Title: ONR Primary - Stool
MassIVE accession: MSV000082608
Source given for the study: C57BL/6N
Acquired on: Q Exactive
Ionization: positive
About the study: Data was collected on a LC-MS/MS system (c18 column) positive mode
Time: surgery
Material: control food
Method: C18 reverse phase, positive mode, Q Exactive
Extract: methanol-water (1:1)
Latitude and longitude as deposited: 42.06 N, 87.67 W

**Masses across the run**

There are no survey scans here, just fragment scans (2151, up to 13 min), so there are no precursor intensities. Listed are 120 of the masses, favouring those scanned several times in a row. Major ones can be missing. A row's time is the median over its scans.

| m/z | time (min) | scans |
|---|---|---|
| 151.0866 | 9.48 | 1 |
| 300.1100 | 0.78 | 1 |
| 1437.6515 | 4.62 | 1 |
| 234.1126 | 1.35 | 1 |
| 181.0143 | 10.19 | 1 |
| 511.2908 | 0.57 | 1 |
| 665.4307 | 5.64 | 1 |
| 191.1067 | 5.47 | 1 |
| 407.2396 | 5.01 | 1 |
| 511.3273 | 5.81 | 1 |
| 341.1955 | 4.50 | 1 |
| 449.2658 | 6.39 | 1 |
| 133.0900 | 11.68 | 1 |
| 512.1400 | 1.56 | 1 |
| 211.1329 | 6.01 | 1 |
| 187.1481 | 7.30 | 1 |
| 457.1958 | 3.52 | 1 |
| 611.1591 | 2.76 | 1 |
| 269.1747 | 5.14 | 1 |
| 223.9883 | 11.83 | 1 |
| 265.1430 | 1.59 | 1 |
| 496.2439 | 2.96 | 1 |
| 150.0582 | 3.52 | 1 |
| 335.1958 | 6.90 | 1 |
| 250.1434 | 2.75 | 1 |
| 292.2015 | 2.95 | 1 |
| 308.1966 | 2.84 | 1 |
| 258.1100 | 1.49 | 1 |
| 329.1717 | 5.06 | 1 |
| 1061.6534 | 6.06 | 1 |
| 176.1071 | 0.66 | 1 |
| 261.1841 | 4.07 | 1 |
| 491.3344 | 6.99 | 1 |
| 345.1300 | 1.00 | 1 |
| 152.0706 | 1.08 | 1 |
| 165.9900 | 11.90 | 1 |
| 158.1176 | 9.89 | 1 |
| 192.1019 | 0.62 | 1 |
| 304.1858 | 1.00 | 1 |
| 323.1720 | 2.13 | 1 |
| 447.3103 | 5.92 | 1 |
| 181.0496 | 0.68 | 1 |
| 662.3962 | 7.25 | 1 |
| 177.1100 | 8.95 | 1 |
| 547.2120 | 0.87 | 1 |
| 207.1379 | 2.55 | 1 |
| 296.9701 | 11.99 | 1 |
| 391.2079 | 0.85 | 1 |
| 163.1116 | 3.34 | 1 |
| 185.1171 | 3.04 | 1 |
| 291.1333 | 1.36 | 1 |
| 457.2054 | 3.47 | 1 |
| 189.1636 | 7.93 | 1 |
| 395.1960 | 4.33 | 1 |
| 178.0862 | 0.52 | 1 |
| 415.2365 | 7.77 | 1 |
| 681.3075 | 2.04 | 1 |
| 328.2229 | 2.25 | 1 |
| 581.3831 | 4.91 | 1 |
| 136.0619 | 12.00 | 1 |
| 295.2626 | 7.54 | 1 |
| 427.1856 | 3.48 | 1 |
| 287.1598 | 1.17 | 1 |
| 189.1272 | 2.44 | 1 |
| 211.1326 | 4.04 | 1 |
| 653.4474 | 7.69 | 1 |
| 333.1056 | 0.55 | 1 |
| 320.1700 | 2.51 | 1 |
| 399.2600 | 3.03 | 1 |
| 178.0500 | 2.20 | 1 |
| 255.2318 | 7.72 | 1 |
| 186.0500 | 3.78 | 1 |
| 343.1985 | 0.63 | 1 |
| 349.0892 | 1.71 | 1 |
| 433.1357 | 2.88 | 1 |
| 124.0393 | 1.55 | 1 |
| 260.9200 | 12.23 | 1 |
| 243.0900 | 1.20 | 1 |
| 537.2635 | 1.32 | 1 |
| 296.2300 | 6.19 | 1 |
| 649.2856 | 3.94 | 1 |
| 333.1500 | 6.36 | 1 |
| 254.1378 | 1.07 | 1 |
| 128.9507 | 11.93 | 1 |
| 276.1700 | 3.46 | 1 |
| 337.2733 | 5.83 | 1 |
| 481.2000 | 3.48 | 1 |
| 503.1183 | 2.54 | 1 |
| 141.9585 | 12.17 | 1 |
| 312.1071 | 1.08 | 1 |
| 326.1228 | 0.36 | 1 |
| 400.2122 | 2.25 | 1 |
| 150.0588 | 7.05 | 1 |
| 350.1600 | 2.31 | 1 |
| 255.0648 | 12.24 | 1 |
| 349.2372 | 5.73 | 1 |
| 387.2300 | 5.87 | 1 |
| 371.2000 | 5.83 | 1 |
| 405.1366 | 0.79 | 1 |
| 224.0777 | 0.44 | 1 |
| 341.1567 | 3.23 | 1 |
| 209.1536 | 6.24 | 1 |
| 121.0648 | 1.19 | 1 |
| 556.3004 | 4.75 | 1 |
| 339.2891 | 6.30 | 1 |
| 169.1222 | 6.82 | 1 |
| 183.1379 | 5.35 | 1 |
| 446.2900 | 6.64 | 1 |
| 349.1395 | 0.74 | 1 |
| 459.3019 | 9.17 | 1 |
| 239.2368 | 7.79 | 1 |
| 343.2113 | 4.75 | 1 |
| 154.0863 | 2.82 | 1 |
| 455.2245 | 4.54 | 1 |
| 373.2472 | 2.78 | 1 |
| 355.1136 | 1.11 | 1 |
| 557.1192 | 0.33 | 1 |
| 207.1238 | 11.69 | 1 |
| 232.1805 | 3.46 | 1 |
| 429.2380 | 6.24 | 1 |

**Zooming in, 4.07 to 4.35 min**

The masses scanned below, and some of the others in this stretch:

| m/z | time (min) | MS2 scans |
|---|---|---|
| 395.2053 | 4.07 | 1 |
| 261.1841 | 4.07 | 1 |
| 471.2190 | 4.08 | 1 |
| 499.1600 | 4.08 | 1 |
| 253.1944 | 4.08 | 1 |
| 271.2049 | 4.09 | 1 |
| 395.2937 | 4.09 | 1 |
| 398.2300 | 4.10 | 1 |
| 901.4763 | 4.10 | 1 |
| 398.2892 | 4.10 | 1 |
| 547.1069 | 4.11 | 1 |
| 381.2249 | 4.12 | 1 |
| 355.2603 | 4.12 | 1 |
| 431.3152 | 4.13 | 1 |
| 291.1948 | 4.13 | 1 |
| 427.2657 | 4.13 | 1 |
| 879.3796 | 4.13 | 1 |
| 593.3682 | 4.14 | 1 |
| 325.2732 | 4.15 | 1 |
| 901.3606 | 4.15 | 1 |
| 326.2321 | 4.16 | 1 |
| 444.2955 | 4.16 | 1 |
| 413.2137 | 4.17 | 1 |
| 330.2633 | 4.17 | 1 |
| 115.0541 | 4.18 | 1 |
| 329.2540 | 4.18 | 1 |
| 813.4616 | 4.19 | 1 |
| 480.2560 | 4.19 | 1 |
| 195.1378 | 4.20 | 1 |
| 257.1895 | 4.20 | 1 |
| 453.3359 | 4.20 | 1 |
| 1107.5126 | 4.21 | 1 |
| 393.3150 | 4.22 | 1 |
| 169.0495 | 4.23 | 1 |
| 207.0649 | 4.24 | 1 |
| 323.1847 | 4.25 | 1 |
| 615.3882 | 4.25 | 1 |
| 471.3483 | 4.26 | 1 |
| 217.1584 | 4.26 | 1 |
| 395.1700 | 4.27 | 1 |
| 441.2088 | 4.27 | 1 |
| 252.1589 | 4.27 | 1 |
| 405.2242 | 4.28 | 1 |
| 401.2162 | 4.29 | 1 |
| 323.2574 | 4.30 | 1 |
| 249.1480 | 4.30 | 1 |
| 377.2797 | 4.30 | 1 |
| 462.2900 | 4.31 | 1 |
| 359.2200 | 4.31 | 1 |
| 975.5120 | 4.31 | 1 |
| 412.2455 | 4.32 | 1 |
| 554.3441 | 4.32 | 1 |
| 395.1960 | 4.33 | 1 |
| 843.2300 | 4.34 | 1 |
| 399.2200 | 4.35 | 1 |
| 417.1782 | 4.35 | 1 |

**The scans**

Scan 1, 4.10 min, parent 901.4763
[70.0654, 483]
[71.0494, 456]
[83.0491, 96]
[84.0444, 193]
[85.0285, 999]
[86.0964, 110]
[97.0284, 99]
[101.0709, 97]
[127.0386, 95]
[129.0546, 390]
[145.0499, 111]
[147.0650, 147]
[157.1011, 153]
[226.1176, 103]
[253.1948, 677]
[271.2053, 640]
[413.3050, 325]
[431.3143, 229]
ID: Small ions: 157.1011 C12H13+, 145.0499 C6H9O4+, 129.0546 C6H9O3+, 127.0386 C6H7O3+, 101.0709 C4H9N2O+, 97.0284 C5H5O2+, 86.0964 C5H12N+, 85.0285 C4H5O2+, 84.0444 C4H6NO+, 83.0491 C5H7O+, 71.0494 C4H7O+, 70.0654 C4H8N+.

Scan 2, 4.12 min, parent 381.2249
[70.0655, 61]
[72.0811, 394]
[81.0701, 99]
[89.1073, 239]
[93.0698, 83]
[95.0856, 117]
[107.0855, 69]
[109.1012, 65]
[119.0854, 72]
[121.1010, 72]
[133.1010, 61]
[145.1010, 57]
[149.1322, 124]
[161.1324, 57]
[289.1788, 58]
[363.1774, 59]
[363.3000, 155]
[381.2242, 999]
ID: Small ions: 161.1324 C12H17+, 149.1322 C11H17+, 145.1010 C11H13+, 133.1010 C10H13+, 121.1010 C9H13+, 119.0854 C9H11+, 109.1012 C8H13+, 107.0855 C8H11+, 95.0856 C7H11+, 93.0698 C7H9+, 89.1073 C4H13N2+, 81.0701 C6H9+, 72.0811 C4H10N+, 70.0655 C4H8N+.

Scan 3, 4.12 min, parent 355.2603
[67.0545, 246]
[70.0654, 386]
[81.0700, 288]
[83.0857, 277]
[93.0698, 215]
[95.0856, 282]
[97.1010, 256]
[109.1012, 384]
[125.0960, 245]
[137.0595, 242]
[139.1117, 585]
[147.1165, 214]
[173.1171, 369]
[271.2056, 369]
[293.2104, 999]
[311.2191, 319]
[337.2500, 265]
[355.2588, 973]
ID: Precursor loses H2O to 337.2500. Small ions: 173.1171 C9H17O3+, 147.1165 C11H15+, 139.1117 C9H15O+, 125.0960 C8H13O+, 109.1012 C8H13+, 97.1010 C7H13+, 95.0856 C7H11+, 93.0698 C7H9+, 83.0857 C6H11+, 81.0700 C6H9+, 70.0654 C4H8N+, 67.0545 C5H7+.

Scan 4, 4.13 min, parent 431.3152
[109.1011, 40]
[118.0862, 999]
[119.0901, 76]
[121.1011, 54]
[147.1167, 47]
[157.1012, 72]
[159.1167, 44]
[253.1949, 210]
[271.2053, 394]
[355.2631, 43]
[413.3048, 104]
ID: Ion formula probably C27H43O4+. This scan alone may not settle the call. Some main peaks are unassigned, so the spectrum may be mixed.

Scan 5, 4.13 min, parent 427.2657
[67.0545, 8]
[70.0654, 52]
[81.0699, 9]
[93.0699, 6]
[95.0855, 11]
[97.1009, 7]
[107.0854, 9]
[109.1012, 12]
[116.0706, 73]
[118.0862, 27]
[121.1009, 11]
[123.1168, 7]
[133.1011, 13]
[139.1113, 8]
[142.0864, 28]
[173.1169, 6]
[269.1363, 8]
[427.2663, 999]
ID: Small ions: 142.0864 C7H12NO2+, 133.1011 C10H13+, 123.1168 C9H15+, 121.1009 C9H13+, 118.0862 C5H12NO2+, 116.0706 C5H10NO2+, 109.1012 C8H13+, 107.0854 C8H11+, 97.1009 C7H13+, 95.0855 C7H11+, 93.0699 C7H9+, 81.0699 C6H9+, 70.0654 C4H8N+, 67.0545 C5H7+.

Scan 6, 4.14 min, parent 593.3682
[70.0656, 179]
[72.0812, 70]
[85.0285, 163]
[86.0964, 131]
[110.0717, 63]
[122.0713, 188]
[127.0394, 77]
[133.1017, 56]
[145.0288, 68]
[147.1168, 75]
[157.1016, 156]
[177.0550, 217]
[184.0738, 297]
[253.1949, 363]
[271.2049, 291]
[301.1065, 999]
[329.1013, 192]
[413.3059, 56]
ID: Small ions: 157.1016 C12H13+, 147.1168 C11H15+, 133.1017 C10H13+, 127.0394 C6H7O3+, 122.0713 C6H8N3+, 86.0964 C5H12N+, 85.0285 C4H5O2+, 72.0812 C4H10N+, 70.0656 C4H8N+.

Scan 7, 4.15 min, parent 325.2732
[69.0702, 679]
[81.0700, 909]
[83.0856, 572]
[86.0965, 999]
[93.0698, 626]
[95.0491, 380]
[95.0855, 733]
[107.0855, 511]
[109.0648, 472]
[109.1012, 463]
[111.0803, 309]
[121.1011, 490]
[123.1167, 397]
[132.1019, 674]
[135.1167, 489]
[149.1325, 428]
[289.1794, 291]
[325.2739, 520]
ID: Small ions: 149.1325 C11H17+, 135.1167 C10H15+, 123.1167 C9H15+, 121.1011 C9H13+, 111.0803 C7H11O+, 109.1012 C8H13+, 109.0648 C7H9O+, 107.0855 C8H11+, 95.0855 C7H11+, 95.0491 C6H7O+, 93.0698 C7H9+, 86.0965 C5H12N+, 83.0856 C6H11+, 81.0700 C6H9+, 69.0702 C5H9+.

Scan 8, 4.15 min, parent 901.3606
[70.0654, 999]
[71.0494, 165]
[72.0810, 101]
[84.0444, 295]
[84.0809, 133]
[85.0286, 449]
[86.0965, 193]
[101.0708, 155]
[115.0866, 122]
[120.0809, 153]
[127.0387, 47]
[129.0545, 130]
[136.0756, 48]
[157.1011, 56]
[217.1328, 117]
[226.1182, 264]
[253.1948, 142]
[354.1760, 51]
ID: Small ions: 157.1011 C12H13+, 129.0545 C6H9O3+, 120.0809 C8H10N+, 115.0866 C5H11N2O+, 101.0708 C4H9N2O+, 86.0965 C5H12N+, 85.0286 C4H5O2+, 84.0809 C5H10N+, 84.0444 C4H6NO+, 72.0810 C4H10N+, 71.0494 C4H7O+, 70.0654 C4H8N+.

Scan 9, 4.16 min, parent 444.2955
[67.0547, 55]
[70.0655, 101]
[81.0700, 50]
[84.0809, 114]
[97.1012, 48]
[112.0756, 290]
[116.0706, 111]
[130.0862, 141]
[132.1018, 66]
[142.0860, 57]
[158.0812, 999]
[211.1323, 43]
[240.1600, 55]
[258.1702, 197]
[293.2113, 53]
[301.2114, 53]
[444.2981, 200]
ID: Ion formula probably C23H42NO7+. The call may need more than this one scan. Confidence 0.61.
Peak assignments:
  444.2981 precursor
  293.2113 C18H29O3+
  258.1702 C13H24NO4+
  240.1600 C13H22NO3+
  211.1323 C12H19O3+
  158.0812 C7H12NO3+
  142.0860 C7H12NO2+
  132.1018 C6H14NO2+
  130.0862 C6H12NO2+
  116.0706 C5H10NO2+
  112.0756 C6H10NO+
  97.1012 C7H13+
  84.0809 C5H10N+
  81.0700 C6H9+
  70.0655 C4H8N+
  67.0547 C5H7+

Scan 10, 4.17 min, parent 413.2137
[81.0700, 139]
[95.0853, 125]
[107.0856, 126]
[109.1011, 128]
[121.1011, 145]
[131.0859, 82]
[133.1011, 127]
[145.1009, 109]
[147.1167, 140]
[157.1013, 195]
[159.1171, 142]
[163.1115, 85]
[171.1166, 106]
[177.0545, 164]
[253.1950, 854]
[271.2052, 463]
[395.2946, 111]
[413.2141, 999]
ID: Likely formula C19H34O8 ([M+Na]+, ion C19H34NaO8+). This scan alone may not settle the call. Confidence 0.74.
Peak assignments:
  413.2141 precursor
  177.0545 C10H9O3+
  171.1166 C13H15+
  163.1115 C11H15O+
  159.1171 C12H15+
  157.1013 C12H13+
  147.1167 C11H15+
  145.1009 C11H13+
  133.1011 C10H13+
  131.0859 C10H11+
  121.1011 C9H13+
  109.1011 C8H13+
  107.0856 C8H11+
  95.0853 C7H11+
  81.0700 C6H9+

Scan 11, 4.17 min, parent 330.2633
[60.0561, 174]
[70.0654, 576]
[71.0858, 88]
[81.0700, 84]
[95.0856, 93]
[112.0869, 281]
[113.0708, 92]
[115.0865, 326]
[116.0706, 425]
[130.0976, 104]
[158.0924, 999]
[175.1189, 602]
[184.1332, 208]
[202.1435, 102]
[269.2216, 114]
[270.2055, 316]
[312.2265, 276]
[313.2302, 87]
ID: Ion formula probably C18H36NO4+.

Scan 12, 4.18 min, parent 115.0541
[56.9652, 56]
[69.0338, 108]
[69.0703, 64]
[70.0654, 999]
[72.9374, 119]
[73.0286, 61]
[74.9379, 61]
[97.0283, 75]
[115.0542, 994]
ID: No confident match or formula.

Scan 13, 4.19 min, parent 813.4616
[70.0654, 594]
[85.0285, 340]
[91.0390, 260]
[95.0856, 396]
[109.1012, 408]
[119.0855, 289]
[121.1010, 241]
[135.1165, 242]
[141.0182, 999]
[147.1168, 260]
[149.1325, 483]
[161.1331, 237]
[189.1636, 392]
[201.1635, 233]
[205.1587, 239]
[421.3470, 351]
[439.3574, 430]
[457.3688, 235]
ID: Small ions: 149.1325 C11H17+, 147.1168 C11H15+, 141.0182 C6H5O4+, 135.1165 C10H15+, 121.1010 C9H13+, 119.0855 C9H11+, 109.1012 C8H13+, 95.0856 C7H11+, 91.0390 C3H7O3+, 85.0285 C4H5O2+, 70.0654 C4H8N+.

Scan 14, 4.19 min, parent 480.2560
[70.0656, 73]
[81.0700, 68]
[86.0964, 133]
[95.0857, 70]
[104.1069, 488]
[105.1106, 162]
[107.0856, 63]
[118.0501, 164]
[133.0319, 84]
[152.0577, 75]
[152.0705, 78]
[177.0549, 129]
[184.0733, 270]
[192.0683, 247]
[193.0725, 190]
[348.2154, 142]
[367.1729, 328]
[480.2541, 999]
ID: Small ions: 152.0705 C8H10NO2+, 118.0501 C4H8NO3+, 107.0856 C8H11+, 104.1069 C5H14NO+, 95.0857 C7H11+, 86.0964 C5H12N+, 81.0700 C6H9+, 70.0656 C4H8N+.

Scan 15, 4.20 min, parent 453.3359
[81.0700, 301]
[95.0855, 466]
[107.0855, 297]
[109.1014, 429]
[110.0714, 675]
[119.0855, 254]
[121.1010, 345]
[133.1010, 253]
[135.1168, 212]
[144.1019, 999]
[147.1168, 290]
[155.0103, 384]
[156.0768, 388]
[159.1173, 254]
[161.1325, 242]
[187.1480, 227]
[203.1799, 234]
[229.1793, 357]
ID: Small ions: 161.1325 C12H17+, 159.1173 C12H15+, 156.0768 C6H10N3O2+, 147.1168 C11H15+, 144.1019 C7H14NO2+, 135.1168 C10H15+, 133.1010 C10H13+, 121.1010 C9H13+, 119.0855 C9H11+, 110.0714 C5H8N3+, 109.1014 C8H13+, 107.0855 C8H11+, 95.0855 C7H11+, 81.0700 C6H9+.

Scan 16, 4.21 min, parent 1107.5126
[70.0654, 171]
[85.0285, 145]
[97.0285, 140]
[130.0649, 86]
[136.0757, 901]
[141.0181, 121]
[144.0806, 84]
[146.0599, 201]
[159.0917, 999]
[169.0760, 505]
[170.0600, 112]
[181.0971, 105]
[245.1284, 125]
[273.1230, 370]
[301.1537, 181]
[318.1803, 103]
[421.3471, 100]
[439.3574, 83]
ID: Ion formula probably C56H71N10O14+. Confidence 0.78.
Peak assignments:
  439.3574 C30H47O2+
  421.3471 C30H45O+
  318.1803 C17H24N3O3+
  273.1230 C15H17N2O3+
  245.1284 C14H17N2O2+
  181.0971 C9H13N2O2+
  170.0600 C11H8NO+
  169.0760 C11H9N2+
  159.0917 C10H11N2+
  146.0599 C9H8NO+
  144.0806 C10H10N+
  141.0181 C6H5O4+
  136.0757 C8H10NO+
  130.0649 C9H8N+
  97.0285 C5H5O2+
  85.0285 C4H5O2+
  70.0654 C4H8N+

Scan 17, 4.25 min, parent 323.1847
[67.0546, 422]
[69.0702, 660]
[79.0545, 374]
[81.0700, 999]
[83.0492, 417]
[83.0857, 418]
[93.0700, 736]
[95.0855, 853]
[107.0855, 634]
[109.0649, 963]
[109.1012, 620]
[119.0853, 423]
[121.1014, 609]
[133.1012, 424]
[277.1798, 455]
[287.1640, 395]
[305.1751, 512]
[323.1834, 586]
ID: Precursor loses H2O to 305.1751, 2 H2O to 287.1640, CH2O2 to 277.1798. Small ions: 133.1012 C10H13+, 121.1014 C9H13+, 119.0853 C9H11+, 109.1012 C8H13+, 109.0649 C7H9O+, 107.0855 C8H11+, 95.0855 C7H11+, 93.0700 C7H9+, 83.0857 C6H11+, 83.0492 C5H7O+, 81.0700 C6H9+, 79.0545 C6H7+, 69.0702 C5H9+, 67.0546 C5H7+.

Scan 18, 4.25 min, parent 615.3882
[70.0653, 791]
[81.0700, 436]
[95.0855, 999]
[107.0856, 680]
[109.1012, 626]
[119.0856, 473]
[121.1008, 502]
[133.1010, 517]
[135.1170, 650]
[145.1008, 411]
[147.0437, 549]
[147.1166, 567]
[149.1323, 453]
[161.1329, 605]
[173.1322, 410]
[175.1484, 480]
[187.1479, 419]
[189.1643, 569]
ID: Small ions: 173.1322 C13H17+, 161.1329 C12H17+, 149.1323 C11H17+, 147.1166 C11H15+, 145.1008 C11H13+, 135.1170 C10H15+, 133.1010 C10H13+, 121.1008 C9H13+, 119.0856 C9H11+, 109.1012 C8H13+, 107.0856 C8H11+, 95.0855 C7H11+, 81.0700 C6H9+, 70.0653 C4H8N+.

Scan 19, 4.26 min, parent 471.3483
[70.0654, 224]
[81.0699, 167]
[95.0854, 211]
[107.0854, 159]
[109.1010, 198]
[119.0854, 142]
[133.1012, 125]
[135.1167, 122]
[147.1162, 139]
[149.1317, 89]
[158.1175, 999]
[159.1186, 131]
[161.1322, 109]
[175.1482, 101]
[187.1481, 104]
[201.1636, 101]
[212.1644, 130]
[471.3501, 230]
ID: Small ions: 161.1322 C12H17+, 158.1175 C8H16NO2+, 147.1162 C11H15+, 135.1167 C10H15+, 133.1012 C10H13+, 119.0854 C9H11+, 109.1010 C8H13+, 107.0854 C8H11+, 95.0854 C7H11+, 81.0699 C6H9+, 70.0654 C4H8N+.

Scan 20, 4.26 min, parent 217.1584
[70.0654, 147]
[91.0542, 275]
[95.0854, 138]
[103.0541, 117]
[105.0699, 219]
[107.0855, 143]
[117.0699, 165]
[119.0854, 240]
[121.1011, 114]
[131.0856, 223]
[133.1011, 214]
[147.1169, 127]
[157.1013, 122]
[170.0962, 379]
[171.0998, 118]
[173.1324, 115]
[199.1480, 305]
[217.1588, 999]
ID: Precursor loses H2O to 199.1480. Small ions: 173.1324 C13H17+, 157.1013 C12H13+, 147.1169 C11H15+, 133.1011 C10H13+, 131.0856 C10H11+, 121.1011 C9H13+, 119.0854 C9H11+, 117.0699 C9H9+, 107.0855 C8H11+, 105.0699 C8H9+, 103.0541 C8H7+, 95.0854 C7H11+, 91.0542 C7H7+.

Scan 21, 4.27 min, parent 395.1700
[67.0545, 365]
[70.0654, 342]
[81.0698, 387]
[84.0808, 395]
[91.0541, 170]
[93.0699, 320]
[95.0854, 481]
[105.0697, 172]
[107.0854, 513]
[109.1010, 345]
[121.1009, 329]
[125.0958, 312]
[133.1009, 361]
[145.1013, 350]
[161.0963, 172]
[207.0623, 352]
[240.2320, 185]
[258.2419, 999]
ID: Small ions: 145.1013 C11H13+, 133.1009 C10H13+, 125.0958 C8H13O+, 121.1009 C9H13+, 109.1010 C8H13+, 107.0854 C8H11+, 105.0697 C8H9+, 95.0854 C7H11+, 93.0699 C7H9+, 91.0541 C7H7+, 84.0808 C5H10N+, 81.0698 C6H9+, 70.0654 C4H8N+, 67.0545 C5H7+.

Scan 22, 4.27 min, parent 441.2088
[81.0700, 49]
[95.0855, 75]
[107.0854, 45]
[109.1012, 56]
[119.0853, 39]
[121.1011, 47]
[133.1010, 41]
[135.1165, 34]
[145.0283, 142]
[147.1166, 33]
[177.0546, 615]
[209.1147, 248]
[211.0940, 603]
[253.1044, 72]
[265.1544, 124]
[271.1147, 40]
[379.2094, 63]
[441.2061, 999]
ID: Small ions: 147.1166 C11H15+, 135.1165 C10H15+, 133.1010 C10H13+, 121.1011 C9H13+, 119.0853 C9H11+, 109.1012 C8H13+, 107.0854 C8H11+, 95.0855 C7H11+, 81.0700 C6H9+. Formula candidates: C20H34NaO9+, score 0.20.

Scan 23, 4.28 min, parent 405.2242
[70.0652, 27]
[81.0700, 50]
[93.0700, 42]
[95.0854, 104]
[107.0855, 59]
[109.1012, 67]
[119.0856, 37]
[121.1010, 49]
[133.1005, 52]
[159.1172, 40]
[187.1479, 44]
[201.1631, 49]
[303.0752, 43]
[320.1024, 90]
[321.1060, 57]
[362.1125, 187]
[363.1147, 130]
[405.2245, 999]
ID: Small ions: 159.1172 C12H15+, 121.1010 C9H13+, 119.0856 C9H11+, 109.1012 C8H13+, 107.0855 C8H11+, 95.0854 C7H11+, 93.0700 C7H9+, 81.0700 C6H9+, 70.0652 C4H8N+.

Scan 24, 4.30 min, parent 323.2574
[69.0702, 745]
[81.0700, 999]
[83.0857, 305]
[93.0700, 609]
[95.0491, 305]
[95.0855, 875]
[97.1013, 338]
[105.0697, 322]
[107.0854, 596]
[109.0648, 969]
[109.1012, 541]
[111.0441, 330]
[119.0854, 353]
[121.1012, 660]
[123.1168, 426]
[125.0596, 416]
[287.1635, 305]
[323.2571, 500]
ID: Small ions: 125.0596 C7H9O2+, 123.1168 C9H15+, 121.1012 C9H13+, 119.0854 C9H11+, 111.0441 C6H7O2+, 109.1012 C8H13+, 109.0648 C7H9O+, 107.0854 C8H11+, 105.0697 C8H9+, 97.1013 C7H13+, 95.0855 C7H11+, 95.0491 C6H7O+, 93.0700 C7H9+, 83.0857 C6H11+, 81.0700 C6H9+, 69.0702 C5H9+.

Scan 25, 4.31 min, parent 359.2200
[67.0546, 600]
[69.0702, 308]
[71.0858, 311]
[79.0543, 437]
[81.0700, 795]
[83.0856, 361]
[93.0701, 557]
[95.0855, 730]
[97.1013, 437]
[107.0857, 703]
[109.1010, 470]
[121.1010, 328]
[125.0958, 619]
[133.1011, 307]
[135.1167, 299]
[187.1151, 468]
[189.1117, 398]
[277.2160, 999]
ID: Small ions: 135.1167 C10H15+, 133.1011 C10H13+, 125.0958 C8H13O+, 121.1010 C9H13+, 109.1010 C8H13+, 107.0857 C8H11+, 97.1013 C7H13+, 95.0855 C7H11+, 93.0701 C7H9+, 83.0856 C6H11+, 81.0700 C6H9+, 79.0543 C6H7+, 71.0858 C5H11+, 69.0702 C5H9+, 67.0546 C5H7+.

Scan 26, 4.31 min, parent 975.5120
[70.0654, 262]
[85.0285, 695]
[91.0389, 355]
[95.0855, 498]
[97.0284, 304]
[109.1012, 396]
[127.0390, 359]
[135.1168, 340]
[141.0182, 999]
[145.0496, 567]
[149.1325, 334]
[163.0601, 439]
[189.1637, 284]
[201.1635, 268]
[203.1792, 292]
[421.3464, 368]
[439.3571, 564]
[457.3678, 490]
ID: Small ions: 163.0601 C6H11O5+, 149.1325 C11H17+, 145.0496 C6H9O4+, 141.0182 C6H5O4+, 135.1168 C10H15+, 127.0390 C6H7O3+, 109.1012 C8H13+, 97.0284 C5H5O2+, 95.0855 C7H11+, 91.0389 C3H7O3+, 85.0285 C4H5O2+, 70.0654 C4H8N+.

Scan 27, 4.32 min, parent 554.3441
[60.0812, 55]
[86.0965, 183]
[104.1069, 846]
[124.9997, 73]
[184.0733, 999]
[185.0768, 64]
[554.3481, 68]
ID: A weak lead: PC 18:0;O, C26H52NO9P, [M+H]+. Confidence 0.93.
Peak assignments:
  554.3481 precursor
  184.0733 C5H15NO4P+
  124.9997 C2H6O4P+
  104.1069 C5H14NO+
  86.0965 C5H12N+
  60.0812 C3H10N+

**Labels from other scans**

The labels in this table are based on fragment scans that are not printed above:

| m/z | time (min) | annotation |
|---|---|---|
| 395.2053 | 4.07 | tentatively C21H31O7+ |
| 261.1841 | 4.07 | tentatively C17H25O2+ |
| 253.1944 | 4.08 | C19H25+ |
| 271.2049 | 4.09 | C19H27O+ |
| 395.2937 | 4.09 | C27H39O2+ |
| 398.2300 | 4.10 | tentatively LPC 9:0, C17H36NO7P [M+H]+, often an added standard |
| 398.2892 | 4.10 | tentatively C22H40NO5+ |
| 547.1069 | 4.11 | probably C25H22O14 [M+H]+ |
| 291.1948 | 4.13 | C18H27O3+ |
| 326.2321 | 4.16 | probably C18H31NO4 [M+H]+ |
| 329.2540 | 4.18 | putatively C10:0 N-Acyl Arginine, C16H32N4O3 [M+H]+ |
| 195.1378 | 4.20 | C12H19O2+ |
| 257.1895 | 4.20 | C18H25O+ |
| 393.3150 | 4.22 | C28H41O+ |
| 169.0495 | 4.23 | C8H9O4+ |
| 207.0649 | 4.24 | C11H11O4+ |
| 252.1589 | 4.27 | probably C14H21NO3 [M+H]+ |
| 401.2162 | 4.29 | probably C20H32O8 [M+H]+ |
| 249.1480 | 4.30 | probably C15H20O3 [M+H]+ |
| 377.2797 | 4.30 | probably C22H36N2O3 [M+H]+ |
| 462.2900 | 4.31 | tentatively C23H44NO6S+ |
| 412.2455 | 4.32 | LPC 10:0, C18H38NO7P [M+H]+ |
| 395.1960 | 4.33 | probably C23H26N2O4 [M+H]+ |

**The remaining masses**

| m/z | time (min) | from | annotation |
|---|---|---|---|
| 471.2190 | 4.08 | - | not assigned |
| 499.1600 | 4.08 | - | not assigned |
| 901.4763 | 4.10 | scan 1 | not assigned |
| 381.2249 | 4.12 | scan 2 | not assigned |
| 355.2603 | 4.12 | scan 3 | not assigned |
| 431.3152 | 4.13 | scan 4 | tentatively C27H43O4+ (the spectrum may be mixed) |
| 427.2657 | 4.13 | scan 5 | not assigned |
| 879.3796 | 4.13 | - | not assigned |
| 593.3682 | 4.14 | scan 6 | not assigned |
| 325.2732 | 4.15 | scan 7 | not assigned |
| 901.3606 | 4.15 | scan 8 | not assigned |
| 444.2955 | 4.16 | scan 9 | tentatively C23H42NO7+ |
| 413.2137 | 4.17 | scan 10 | probably C19H34O8 [M+Na]+ |
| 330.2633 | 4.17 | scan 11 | tentatively C18H36NO4+ |
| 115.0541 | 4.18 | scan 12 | not assigned |
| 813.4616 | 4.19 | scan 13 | not assigned |
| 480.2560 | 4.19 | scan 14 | not assigned |
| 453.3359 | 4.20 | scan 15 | not assigned |
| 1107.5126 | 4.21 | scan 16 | tentatively C56H71N10O14+ |
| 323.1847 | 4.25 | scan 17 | not assigned |
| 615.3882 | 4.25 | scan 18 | not assigned |
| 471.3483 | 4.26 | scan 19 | not assigned |
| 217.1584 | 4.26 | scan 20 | not assigned |
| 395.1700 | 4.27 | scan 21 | not assigned |
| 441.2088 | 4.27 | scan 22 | not assigned |
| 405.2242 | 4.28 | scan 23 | not assigned |
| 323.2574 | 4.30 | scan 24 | not assigned |
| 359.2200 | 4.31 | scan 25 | not assigned |
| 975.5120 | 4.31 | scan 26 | not assigned |
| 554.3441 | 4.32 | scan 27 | tentatively PC 18:0;O, C26H52NO9P [M+H]+ |
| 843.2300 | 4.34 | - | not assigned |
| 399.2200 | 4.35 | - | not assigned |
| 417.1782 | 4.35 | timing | probably [M+Na]+ of the molecule that gives 395.1960 (C23H26N2O4) |

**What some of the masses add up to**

- At 4.33 min, 2 masses probably come from one molecule, C23H26N2O4: 395.1960 [M+H]+ and 417.1782 [M+Na]+.